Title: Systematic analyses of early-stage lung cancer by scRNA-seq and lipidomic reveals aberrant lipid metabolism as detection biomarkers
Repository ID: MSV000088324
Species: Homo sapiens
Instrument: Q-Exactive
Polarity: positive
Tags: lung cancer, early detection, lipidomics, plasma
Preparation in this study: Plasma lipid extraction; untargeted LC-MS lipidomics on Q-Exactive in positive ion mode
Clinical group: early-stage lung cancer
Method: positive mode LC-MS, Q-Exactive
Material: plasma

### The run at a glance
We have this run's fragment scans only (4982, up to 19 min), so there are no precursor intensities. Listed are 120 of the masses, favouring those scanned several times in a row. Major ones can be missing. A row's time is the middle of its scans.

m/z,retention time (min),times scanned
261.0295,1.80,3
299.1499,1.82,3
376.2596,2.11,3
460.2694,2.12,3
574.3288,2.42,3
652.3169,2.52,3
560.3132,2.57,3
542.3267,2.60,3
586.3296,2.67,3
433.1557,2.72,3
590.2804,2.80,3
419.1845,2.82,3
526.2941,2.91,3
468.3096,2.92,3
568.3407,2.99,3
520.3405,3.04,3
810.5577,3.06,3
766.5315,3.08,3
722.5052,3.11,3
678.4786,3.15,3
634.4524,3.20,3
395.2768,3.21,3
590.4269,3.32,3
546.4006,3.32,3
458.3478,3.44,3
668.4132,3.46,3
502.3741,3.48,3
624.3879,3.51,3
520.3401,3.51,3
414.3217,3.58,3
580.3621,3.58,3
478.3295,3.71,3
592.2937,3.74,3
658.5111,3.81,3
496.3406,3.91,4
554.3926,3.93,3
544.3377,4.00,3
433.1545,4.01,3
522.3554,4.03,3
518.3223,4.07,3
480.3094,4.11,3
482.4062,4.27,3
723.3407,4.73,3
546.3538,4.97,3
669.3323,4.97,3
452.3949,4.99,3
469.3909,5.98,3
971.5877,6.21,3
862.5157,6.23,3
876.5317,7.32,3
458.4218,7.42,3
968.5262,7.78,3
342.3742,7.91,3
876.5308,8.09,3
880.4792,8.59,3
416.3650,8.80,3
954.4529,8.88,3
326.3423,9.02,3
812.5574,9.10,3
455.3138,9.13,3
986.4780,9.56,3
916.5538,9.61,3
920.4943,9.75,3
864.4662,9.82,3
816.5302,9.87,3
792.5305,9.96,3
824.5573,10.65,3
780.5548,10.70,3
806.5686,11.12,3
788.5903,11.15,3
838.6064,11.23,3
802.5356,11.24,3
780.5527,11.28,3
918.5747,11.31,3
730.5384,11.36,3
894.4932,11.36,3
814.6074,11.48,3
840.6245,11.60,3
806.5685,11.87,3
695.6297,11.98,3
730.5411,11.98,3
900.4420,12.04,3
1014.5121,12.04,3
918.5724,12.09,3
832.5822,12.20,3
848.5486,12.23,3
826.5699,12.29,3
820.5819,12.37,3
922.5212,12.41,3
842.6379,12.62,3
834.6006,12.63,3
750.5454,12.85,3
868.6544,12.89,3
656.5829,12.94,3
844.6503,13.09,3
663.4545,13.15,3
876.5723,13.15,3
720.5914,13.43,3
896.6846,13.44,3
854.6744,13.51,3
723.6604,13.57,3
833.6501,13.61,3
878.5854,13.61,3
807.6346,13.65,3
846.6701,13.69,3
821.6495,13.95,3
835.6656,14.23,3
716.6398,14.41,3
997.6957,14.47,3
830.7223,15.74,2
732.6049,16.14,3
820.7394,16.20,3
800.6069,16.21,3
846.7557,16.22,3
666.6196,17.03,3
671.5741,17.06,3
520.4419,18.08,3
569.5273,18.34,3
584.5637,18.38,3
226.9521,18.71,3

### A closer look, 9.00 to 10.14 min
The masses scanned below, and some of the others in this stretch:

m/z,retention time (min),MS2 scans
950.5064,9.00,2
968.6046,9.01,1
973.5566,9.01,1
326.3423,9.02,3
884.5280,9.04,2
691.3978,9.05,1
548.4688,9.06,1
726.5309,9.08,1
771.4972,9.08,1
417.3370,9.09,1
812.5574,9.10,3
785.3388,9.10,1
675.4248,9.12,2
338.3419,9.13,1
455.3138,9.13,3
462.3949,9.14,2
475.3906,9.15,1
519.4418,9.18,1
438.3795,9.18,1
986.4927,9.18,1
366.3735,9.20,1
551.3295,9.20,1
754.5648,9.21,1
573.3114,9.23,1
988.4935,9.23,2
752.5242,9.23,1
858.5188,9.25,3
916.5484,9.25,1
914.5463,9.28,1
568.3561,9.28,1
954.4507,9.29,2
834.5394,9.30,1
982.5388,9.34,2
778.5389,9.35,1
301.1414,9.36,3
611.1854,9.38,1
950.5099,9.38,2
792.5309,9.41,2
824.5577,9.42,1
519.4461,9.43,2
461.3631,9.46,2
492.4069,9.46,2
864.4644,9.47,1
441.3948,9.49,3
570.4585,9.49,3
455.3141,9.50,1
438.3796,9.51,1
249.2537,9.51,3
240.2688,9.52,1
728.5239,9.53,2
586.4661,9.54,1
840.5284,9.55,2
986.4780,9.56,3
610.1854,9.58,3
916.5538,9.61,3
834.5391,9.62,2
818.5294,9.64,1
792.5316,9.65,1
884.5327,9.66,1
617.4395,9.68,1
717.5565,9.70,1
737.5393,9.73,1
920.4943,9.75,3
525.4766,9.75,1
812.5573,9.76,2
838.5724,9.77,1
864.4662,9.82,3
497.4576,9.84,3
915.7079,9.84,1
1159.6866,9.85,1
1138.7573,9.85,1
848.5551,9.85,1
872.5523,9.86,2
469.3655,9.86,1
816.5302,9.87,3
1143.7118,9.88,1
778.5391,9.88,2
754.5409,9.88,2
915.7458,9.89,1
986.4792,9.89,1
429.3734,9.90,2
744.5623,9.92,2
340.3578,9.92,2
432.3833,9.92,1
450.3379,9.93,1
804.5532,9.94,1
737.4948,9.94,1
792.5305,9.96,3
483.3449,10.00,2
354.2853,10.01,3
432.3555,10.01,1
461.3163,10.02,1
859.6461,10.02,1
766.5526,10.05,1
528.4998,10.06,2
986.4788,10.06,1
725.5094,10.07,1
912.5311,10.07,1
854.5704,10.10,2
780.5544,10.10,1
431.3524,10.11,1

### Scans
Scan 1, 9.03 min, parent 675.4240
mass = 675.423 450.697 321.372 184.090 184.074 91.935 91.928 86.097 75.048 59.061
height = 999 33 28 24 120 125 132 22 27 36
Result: Small ions: 86.097 C5H12N+, 59.061 C2H7N2+.

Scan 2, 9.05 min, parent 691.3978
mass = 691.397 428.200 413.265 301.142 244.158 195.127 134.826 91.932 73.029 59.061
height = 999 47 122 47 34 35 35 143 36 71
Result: Small ions: 73.029 C3H5O2+, 59.061 C2H7N2+.

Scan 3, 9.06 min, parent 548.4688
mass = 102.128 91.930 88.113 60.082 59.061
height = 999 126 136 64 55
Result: Candidate ion formulas, none certain: C34H62NO4+ 0.73. Small ions: 102.128 C6H16N+, 88.113 C5H14N+, 60.082 C3H10N+.

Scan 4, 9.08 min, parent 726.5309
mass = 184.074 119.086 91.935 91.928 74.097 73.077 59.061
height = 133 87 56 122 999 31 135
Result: Small ions: 119.086 C9H11+, 74.097 C4H12N+, 59.061 C2H7N2+.

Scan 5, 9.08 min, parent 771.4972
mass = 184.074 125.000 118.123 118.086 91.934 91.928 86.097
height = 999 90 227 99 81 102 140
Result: Small ions: 118.123 C6H16NO+, 118.086 C5H12NO2+, 86.097 C5H12N+.

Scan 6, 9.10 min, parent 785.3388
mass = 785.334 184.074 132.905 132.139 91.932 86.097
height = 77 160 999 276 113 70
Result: Small ions: 132.139 C7H18NO+, 86.097 C5H12N+.

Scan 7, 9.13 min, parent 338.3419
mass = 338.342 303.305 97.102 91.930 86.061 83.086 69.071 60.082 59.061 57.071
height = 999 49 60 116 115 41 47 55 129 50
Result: Fragments: 97.102 C7H13+, 86.061 C4H8NO+. Likely formula C22H43NO ([M+H]+, ion C22H44NO+).

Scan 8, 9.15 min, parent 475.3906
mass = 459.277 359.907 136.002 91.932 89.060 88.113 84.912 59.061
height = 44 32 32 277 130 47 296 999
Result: Candidate ion formulas, none certain: C29H51N2O3+ 0.16. Small ions: 89.060 C4H9O2+, 59.061 C2H7N2+.

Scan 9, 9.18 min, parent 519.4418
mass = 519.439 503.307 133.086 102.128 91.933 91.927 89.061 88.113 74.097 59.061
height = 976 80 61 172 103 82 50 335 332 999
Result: Ion formula probably C31H60NaO4+. Another ion of the same compound would help confirm this. Much of the strong signal is not assigned to this ion.

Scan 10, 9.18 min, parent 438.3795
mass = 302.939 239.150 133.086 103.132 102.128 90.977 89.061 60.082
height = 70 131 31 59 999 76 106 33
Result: Ion formula probably C23H52NO6+. Likely class: Organooxygen compounds.

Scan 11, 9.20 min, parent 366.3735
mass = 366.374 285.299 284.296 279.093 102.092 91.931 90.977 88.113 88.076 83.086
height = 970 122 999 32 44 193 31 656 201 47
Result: Assigned ions: 284.296 C18H38NO+, 88.113 C5H14N+. Likely formula C24H47NO ([M+H]+, ion C24H48NO+).

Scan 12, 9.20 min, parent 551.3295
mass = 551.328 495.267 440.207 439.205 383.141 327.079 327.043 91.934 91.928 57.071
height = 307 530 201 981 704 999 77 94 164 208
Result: Peaks explained: 495.267 C30H40O4P+, 439.205 C26H32O4P+, 383.141 C22H24O4P+, 327.079 C18H16O4P+. Tentatively bis(2,4-ditert-butylphenyl) phenyl phosphate, CC(C)(C)c1ccc(OP(=O)(Oc2ccccc2)Oc2ccc(C(C)(C)C)cc2C(C)(C)C)c(C(C)(C)C)c1 (C34H47O4P, [M+H]+). Likely class: Organic phosphoric acids and derivatives.
Ranked candidates for C34H47O4P [M+H]+:
bis(2,4-ditert-butylphenyl) phenyl phosphate, CC(C)(C)c1ccc(OP(=O)(Oc2ccccc2)Oc2ccc(C(C)(C)C)cc2C(C)(C)C)c(C(C)(C)C)c1 (0.67)
something else (0.33)

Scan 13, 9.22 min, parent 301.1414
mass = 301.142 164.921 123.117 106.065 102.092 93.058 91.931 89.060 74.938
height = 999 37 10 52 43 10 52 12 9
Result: Small ions: 106.065 C7H8N+, 89.060 C4H9O2+. Possible markers: 89.060 (polyethylene glycol unit).

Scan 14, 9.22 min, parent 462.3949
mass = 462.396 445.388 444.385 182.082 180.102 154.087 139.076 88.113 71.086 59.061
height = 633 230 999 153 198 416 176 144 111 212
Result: Ion formula probably C29H52NO3+. This scan alone may not settle the call.

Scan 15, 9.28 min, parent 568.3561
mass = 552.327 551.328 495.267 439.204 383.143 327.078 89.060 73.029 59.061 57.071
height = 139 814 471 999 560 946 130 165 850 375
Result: Comes out with scan 12, and the two masses fit one molecule, C34H47O4P, as [M+H]+ there and [M+NH4]+ here. That would make the ion C34H51NO4P+.
Ranked candidates for C34H47O4P [M+NH4]+:
bis(2,4-ditert-butylphenyl) phenyl phosphate, CC(C)(C)c1ccc(OP(=O)(Oc2ccccc2)Oc2ccc(C(C)(C)C)cc2C(C)(C)C)c(C(C)(C)C)c1 (0.44)
CC(C)(C)c1ccc(OP(=O)(Oc2ccc(C(C)(C)C)cc2)Oc2ccc(C(C)(C)C)cc2C(C)(C)C)cc1 (in silico) (0.04)
something else (0.52)

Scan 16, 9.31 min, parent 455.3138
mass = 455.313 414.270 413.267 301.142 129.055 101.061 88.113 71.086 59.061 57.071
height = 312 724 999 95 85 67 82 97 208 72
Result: Fragments: 413.267 C24H38NaO4+, 71.086 C5H11+. Ion formula probably C27H44NaO4+.
Ranked candidates for C27H44O4 [M+Na]+:
1-O-hexadecyl 2-O-propan-2-yl benzene-1,2-dicarboxylate, CCCCCCCCCCCCCCCCOC(=O)c1ccccc1C(=O)OC(C)C (0.29)
something else (0.71)

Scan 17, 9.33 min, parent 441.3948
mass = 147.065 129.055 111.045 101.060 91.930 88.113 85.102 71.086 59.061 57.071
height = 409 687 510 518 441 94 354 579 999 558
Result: Likely formula C27H52O4 ([M+H]+, ion C27H53O4+). Likely class: Fatty Acyls.
Ranked candidates for C27H52O4 [M+H]+:
CCCCCCCCCCCCCOC(=O)CCCCC(=O)OCCCCCCCC (in silico) (0.14)
something else (0.86)

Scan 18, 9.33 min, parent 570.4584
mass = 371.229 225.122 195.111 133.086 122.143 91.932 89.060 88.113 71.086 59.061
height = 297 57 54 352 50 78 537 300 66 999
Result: Ion formula probably C29H64NO9+. The call may need more than this one scan.

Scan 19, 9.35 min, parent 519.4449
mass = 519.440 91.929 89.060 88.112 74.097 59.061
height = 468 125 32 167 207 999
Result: Small ions: 88.112 C5H14N+, 74.097 C4H12N+, 59.061 C2H7N2+.

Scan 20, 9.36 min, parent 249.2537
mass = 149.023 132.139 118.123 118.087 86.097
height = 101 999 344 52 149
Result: Small ions: 132.139 C7H18NO+, 118.123 C6H16NO+.

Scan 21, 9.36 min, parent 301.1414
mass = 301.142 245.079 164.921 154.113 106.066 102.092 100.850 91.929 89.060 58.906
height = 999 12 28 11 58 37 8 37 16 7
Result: Neutral losses: C4H8 to 245.079. Small ions: 106.066 C7H8N+, 89.060 C4H9O2+. Possible markers: 89.060 (polyethylene glycol unit).

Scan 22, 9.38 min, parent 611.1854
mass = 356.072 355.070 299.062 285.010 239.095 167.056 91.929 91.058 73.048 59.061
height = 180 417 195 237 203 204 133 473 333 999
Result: Likely siloxane background ion.

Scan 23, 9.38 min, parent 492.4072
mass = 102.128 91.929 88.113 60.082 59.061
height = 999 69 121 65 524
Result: Fragment formulas: 102.128 C6H16N+, 88.113 C5H14N+, 60.082 C3H10N+. Ion formula probably C30H54NO4+.

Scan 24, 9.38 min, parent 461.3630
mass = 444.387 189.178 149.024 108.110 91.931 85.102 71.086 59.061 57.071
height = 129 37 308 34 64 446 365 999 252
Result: Fragment formulas: 149.024 C8H5O3+, 85.102 C6H13+, 71.086 C5H11+, 57.071 C4H9+. Likely formula C29H48O4 ([M+H]+, ion C29H49O4+). Likely class: Benzene and substituted derivatives.
Ranked candidates for C29H48O4 [M+H]+:
CC(C)CCCCCCCCOC(=O)c1ccccc1C(=O)OCCCCCCCC(C)C (0.10)
1-O-decyl 2-O-undecyl benzene-1,2-dicarboxylate, CCCCCCCCCCCOC(=O)c1ccccc1C(=O)OCCCCCCCCCC (0.08)
CC(C)CCCCCCCCCCOC(=O)c1ccccc1C(=O)OCCCCCC(C)C (0.05)
1-O-decyl 2-O-(9-methyldecyl) benzene-1,2-dicarboxylate, CCCCCCCCCCOC(=O)c1ccccc1C(=O)OCCCCCCCCC(C)C (0.04)
2-O-(8-methylnonyl) 1-O-undecyl benzene-1,2-dicarboxylate, CCCCCCCCCCCOC(=O)c1ccccc1C(=O)OCCCCCCCC(C)C (0.03)
something else (0.70)

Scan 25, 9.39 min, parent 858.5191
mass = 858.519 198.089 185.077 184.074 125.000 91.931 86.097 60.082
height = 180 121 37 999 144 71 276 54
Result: Small ions: 86.097 C5H12N+, 60.082 C3H10N+.

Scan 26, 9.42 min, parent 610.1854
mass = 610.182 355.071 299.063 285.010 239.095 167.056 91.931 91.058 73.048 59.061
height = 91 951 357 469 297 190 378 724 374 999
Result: Likely siloxane background ion.

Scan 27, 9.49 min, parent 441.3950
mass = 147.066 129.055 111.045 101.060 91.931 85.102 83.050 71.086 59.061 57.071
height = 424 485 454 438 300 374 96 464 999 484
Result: Assigned ions: 129.055 C6H9O3+, 57.071 C4H9+. Likely formula C27H52O4 ([M+H]+, ion C27H53O4+). Likely class: Fatty Acyls.
Ranked candidates for C27H52O4 [M+H]+:
CCCCCCCCCCCCCOC(=O)CCCCC(=O)OCCCCCCCC (in silico) (0.14)
something else (0.86)

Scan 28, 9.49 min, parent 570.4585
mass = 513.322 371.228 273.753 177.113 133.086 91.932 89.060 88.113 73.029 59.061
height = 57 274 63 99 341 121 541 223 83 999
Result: Ion formula probably C29H64NO9+. The call may need more than this one scan.

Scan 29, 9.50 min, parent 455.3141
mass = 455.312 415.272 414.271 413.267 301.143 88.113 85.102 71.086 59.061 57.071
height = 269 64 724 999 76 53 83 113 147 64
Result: Assigned ions: 413.267 C24H38NaO4+, 85.102 C6H13+, 71.086 C5H11+. Ion formula probably C27H44NaO4+.
Ranked candidates for C27H44O4 [M+Na]+:
1-O-hexadecyl 2-O-propan-2-yl benzene-1,2-dicarboxylate, CCCCCCCCCCCCCCCCOC(=O)c1ccccc1C(=O)OC(C)C (0.29)
something else (0.71)

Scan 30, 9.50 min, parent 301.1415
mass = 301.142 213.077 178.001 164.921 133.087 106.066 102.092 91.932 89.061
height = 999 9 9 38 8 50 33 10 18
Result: Small ions: 106.066 C7H8N+, 89.061 C4H9O2+. Possible markers: 89.061 (polyethylene glycol unit).

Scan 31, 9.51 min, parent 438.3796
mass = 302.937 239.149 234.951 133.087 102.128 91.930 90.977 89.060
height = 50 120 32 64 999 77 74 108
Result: Ion formula probably C23H52NO6+. Likely class: Organooxygen compounds.

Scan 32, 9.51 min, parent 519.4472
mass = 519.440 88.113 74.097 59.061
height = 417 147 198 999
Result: Small ions: 88.113 C5H14N+, 74.097 C4H12N+, 59.061 C2H7N2+.

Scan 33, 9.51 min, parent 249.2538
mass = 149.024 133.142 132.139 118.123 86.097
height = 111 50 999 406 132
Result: Small ions: 132.139 C7H18NO+, 118.123 C6H16NO+.

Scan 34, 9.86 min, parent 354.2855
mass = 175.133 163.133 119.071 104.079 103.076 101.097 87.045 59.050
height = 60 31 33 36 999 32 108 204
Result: Likely formula C17H36O6 ([M+NH4]+, ion C17H40NO6+). Likely class: Organooxygen compounds.
Ranked candidates for C17H36O6 [M+NH4]+:
CCCCOCCOCCOCOCCOCCOCCCC (0.42)
something else (0.58)

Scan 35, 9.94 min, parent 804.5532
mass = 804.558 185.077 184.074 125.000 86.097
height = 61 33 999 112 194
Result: Assigned product ions: 184.074 C5H15NO4P+, 125.000 C2H6O4P+, 86.097 C5H12N+. [M+H]+ of PC 38:7, C46H78NO8P (rule-based lipid annotation). Sum composition; the individual chains are not resolved.

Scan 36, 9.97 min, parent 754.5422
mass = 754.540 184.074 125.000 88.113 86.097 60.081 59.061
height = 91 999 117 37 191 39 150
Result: Fragments: 184.074 C5H15NO4P+, 125.000 C2H6O4P+, 86.097 C5H12N+. Level 3: PC 34:4 | C42H76NO8P | [M+H]+. Only the total of carbons and double bonds is known.

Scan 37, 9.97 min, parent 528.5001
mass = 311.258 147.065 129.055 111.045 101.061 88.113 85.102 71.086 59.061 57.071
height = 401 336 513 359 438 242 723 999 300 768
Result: Assigned ions: 85.102 C6H13+, 71.086 C5H11+, 57.071 C4H9+. Ion formula C32H66NO4+; adduct and structure open. Likely class: Fatty Acyls.

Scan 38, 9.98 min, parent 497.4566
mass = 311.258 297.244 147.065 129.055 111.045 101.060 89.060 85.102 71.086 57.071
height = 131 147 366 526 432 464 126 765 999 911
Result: Assigned ions: 85.102 C6H13+, 71.086 C5H11+, 57.071 C4H9+. Ion formula C31H61O4+; adduct and structure open. Likely class: Fatty Acyls.

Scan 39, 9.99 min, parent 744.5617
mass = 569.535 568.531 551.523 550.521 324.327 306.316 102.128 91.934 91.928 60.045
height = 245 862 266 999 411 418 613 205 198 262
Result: Peaks explained: 568.531 C35H70NO4+, 550.521 C35H68NO3+. Ion formula C41H78NO10+; adduct and structure open. Likely class: Sphingolipids.

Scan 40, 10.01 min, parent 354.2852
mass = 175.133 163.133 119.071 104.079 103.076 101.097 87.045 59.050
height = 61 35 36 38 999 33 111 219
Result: Likely formula C17H36O6 ([M+NH4]+, ion C17H40NO6+). Likely class: Organooxygen compounds.
Ranked candidates for C17H36O6 [M+NH4]+:
CCCCOCCOCCOCOCCOCCOCCCC (0.42)
something else (0.58)

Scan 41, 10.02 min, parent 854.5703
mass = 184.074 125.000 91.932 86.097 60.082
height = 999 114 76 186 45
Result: Assigned product ions: 184.074 C5H15NO4P+, 125.000 C2H6O4P+, 86.097 C5H12N+, 60.082 C3H10N+. Lipid: PC 42:10 (C50H80NO8P, [M+H]+). Only the total of carbons and double bonds is known.

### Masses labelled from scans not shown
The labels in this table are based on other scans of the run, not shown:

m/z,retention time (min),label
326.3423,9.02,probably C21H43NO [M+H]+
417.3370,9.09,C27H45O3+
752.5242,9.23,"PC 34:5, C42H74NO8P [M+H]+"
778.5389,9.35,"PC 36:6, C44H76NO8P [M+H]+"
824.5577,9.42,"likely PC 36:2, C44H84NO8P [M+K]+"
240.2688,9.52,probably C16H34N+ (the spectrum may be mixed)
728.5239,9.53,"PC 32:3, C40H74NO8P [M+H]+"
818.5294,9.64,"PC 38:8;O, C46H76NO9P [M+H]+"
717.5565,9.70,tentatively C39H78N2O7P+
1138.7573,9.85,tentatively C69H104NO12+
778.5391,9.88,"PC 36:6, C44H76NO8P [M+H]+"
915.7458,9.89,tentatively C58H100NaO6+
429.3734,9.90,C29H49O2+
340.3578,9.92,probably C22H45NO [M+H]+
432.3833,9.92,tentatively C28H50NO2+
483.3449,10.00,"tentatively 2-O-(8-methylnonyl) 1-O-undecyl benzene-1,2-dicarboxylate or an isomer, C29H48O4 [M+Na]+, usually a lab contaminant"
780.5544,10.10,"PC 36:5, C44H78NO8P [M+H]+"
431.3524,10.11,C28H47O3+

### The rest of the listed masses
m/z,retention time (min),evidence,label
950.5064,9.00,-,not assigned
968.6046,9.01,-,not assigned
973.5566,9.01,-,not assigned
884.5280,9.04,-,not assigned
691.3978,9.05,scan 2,not assigned
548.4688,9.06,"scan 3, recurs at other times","not assigned (perhaps background, or a peak's tail)"
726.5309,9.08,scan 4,not assigned
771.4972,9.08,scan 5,not assigned
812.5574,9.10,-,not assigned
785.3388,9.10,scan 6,not assigned
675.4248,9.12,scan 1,not assigned
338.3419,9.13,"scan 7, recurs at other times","probably C22H43NO [M+H]+ (perhaps background, or a peak's tail)"
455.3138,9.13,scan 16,tentatively C27H44NaO4+
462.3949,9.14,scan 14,tentatively C29H52NO3+
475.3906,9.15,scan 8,not assigned
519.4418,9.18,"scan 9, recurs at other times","tentatively C31H60NaO4+ (the spectrum may be mixed) (perhaps background, or a peak's tail)"
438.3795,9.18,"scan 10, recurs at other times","tentatively C23H52NO6+ (perhaps background, or a peak's tail)"
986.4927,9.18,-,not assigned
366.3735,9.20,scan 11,probably C24H47NO [M+H]+
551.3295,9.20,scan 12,"tentatively bis(2,4-ditert-butylphenyl) phenyl phosphate, C34H47O4P [M+H]+, usually a lab contaminant"
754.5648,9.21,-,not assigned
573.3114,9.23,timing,"probably [M+Na]+ of the molecule that gives 551.3295 (tentatively bis(2,4-ditert-butylphenyl) phenyl phosphate), usually a lab contaminant"
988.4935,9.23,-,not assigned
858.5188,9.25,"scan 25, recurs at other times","not assigned (perhaps background, or a peak's tail)"
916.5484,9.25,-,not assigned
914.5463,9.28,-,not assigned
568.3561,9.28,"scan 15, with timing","probably [M+NH4]+ of the molecule that gives 551.3295 (tentatively bis(2,4-ditert-butylphenyl) phenyl phosphate), usually a lab contaminant"
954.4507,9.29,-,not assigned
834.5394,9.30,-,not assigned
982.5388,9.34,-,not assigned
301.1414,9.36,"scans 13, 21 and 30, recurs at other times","not assigned (perhaps background, or a peak's tail)"
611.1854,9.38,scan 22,probably a siloxane background ion
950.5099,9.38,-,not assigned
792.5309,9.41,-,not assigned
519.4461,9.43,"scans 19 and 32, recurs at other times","not assigned (perhaps background, or a peak's tail)"
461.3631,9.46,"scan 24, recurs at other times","probably C29H48O4 [M+H]+ (perhaps background, or a peak's tail)"
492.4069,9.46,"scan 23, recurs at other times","tentatively C30H54NO4+ (perhaps background, or a peak's tail)"
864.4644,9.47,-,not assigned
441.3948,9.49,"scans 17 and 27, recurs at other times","probably C27H52O4 [M+H]+ (perhaps background, or a peak's tail)"
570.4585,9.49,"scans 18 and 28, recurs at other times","tentatively C29H64NO9+ (perhaps background, or a peak's tail)"
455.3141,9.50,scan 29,tentatively C27H44NaO4+
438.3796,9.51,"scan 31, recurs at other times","tentatively C23H52NO6+ (perhaps background, or a peak's tail)"
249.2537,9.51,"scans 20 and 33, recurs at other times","not assigned (perhaps background, or a peak's tail)"
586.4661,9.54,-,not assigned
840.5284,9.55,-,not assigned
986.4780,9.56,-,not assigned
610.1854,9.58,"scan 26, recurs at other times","probably a siloxane background ion (perhaps background, or a peak's tail)"
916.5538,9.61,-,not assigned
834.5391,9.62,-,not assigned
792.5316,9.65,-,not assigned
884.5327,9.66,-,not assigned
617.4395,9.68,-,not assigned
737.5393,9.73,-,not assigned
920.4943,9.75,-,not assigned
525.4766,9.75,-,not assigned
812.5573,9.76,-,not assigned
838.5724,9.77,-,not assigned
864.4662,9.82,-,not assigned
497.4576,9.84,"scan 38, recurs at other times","C31H61O4+ (perhaps background, or a peak's tail)"
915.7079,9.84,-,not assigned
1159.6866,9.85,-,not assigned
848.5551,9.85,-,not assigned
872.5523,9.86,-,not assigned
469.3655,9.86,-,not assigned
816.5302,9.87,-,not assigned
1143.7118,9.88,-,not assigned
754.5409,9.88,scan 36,"PC 34:4, C42H76NO8P [M+H]+"
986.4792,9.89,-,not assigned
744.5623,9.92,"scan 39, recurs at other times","C41H78NO10+ (perhaps background, or a peak's tail)"
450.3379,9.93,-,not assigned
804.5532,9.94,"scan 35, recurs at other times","PC 38:7, C46H78NO8P [M+H]+ (perhaps background, or a peak's tail)"
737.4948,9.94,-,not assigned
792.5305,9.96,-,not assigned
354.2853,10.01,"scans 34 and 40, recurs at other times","probably C17H36O6 [M+NH4]+ (perhaps background, or a peak's tail)"
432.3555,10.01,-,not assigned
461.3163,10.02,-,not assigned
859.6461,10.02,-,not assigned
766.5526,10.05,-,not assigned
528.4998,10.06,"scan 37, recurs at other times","C32H66NO4+ (perhaps background, or a peak's tail)"
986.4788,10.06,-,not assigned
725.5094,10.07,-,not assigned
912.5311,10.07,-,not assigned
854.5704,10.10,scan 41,"PC 42:10, C50H80NO8P [M+H]+"

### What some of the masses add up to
- At 9.20 min, 3 masses probably come from one molecule, tentatively bis(2,4-ditert-butylphenyl) phenyl phosphate (C34H47O4P), usually a lab contaminant: 551.3295 [M+H]+, 573.3114 [M+Na]+ and 568.3561 [M+NH4]+.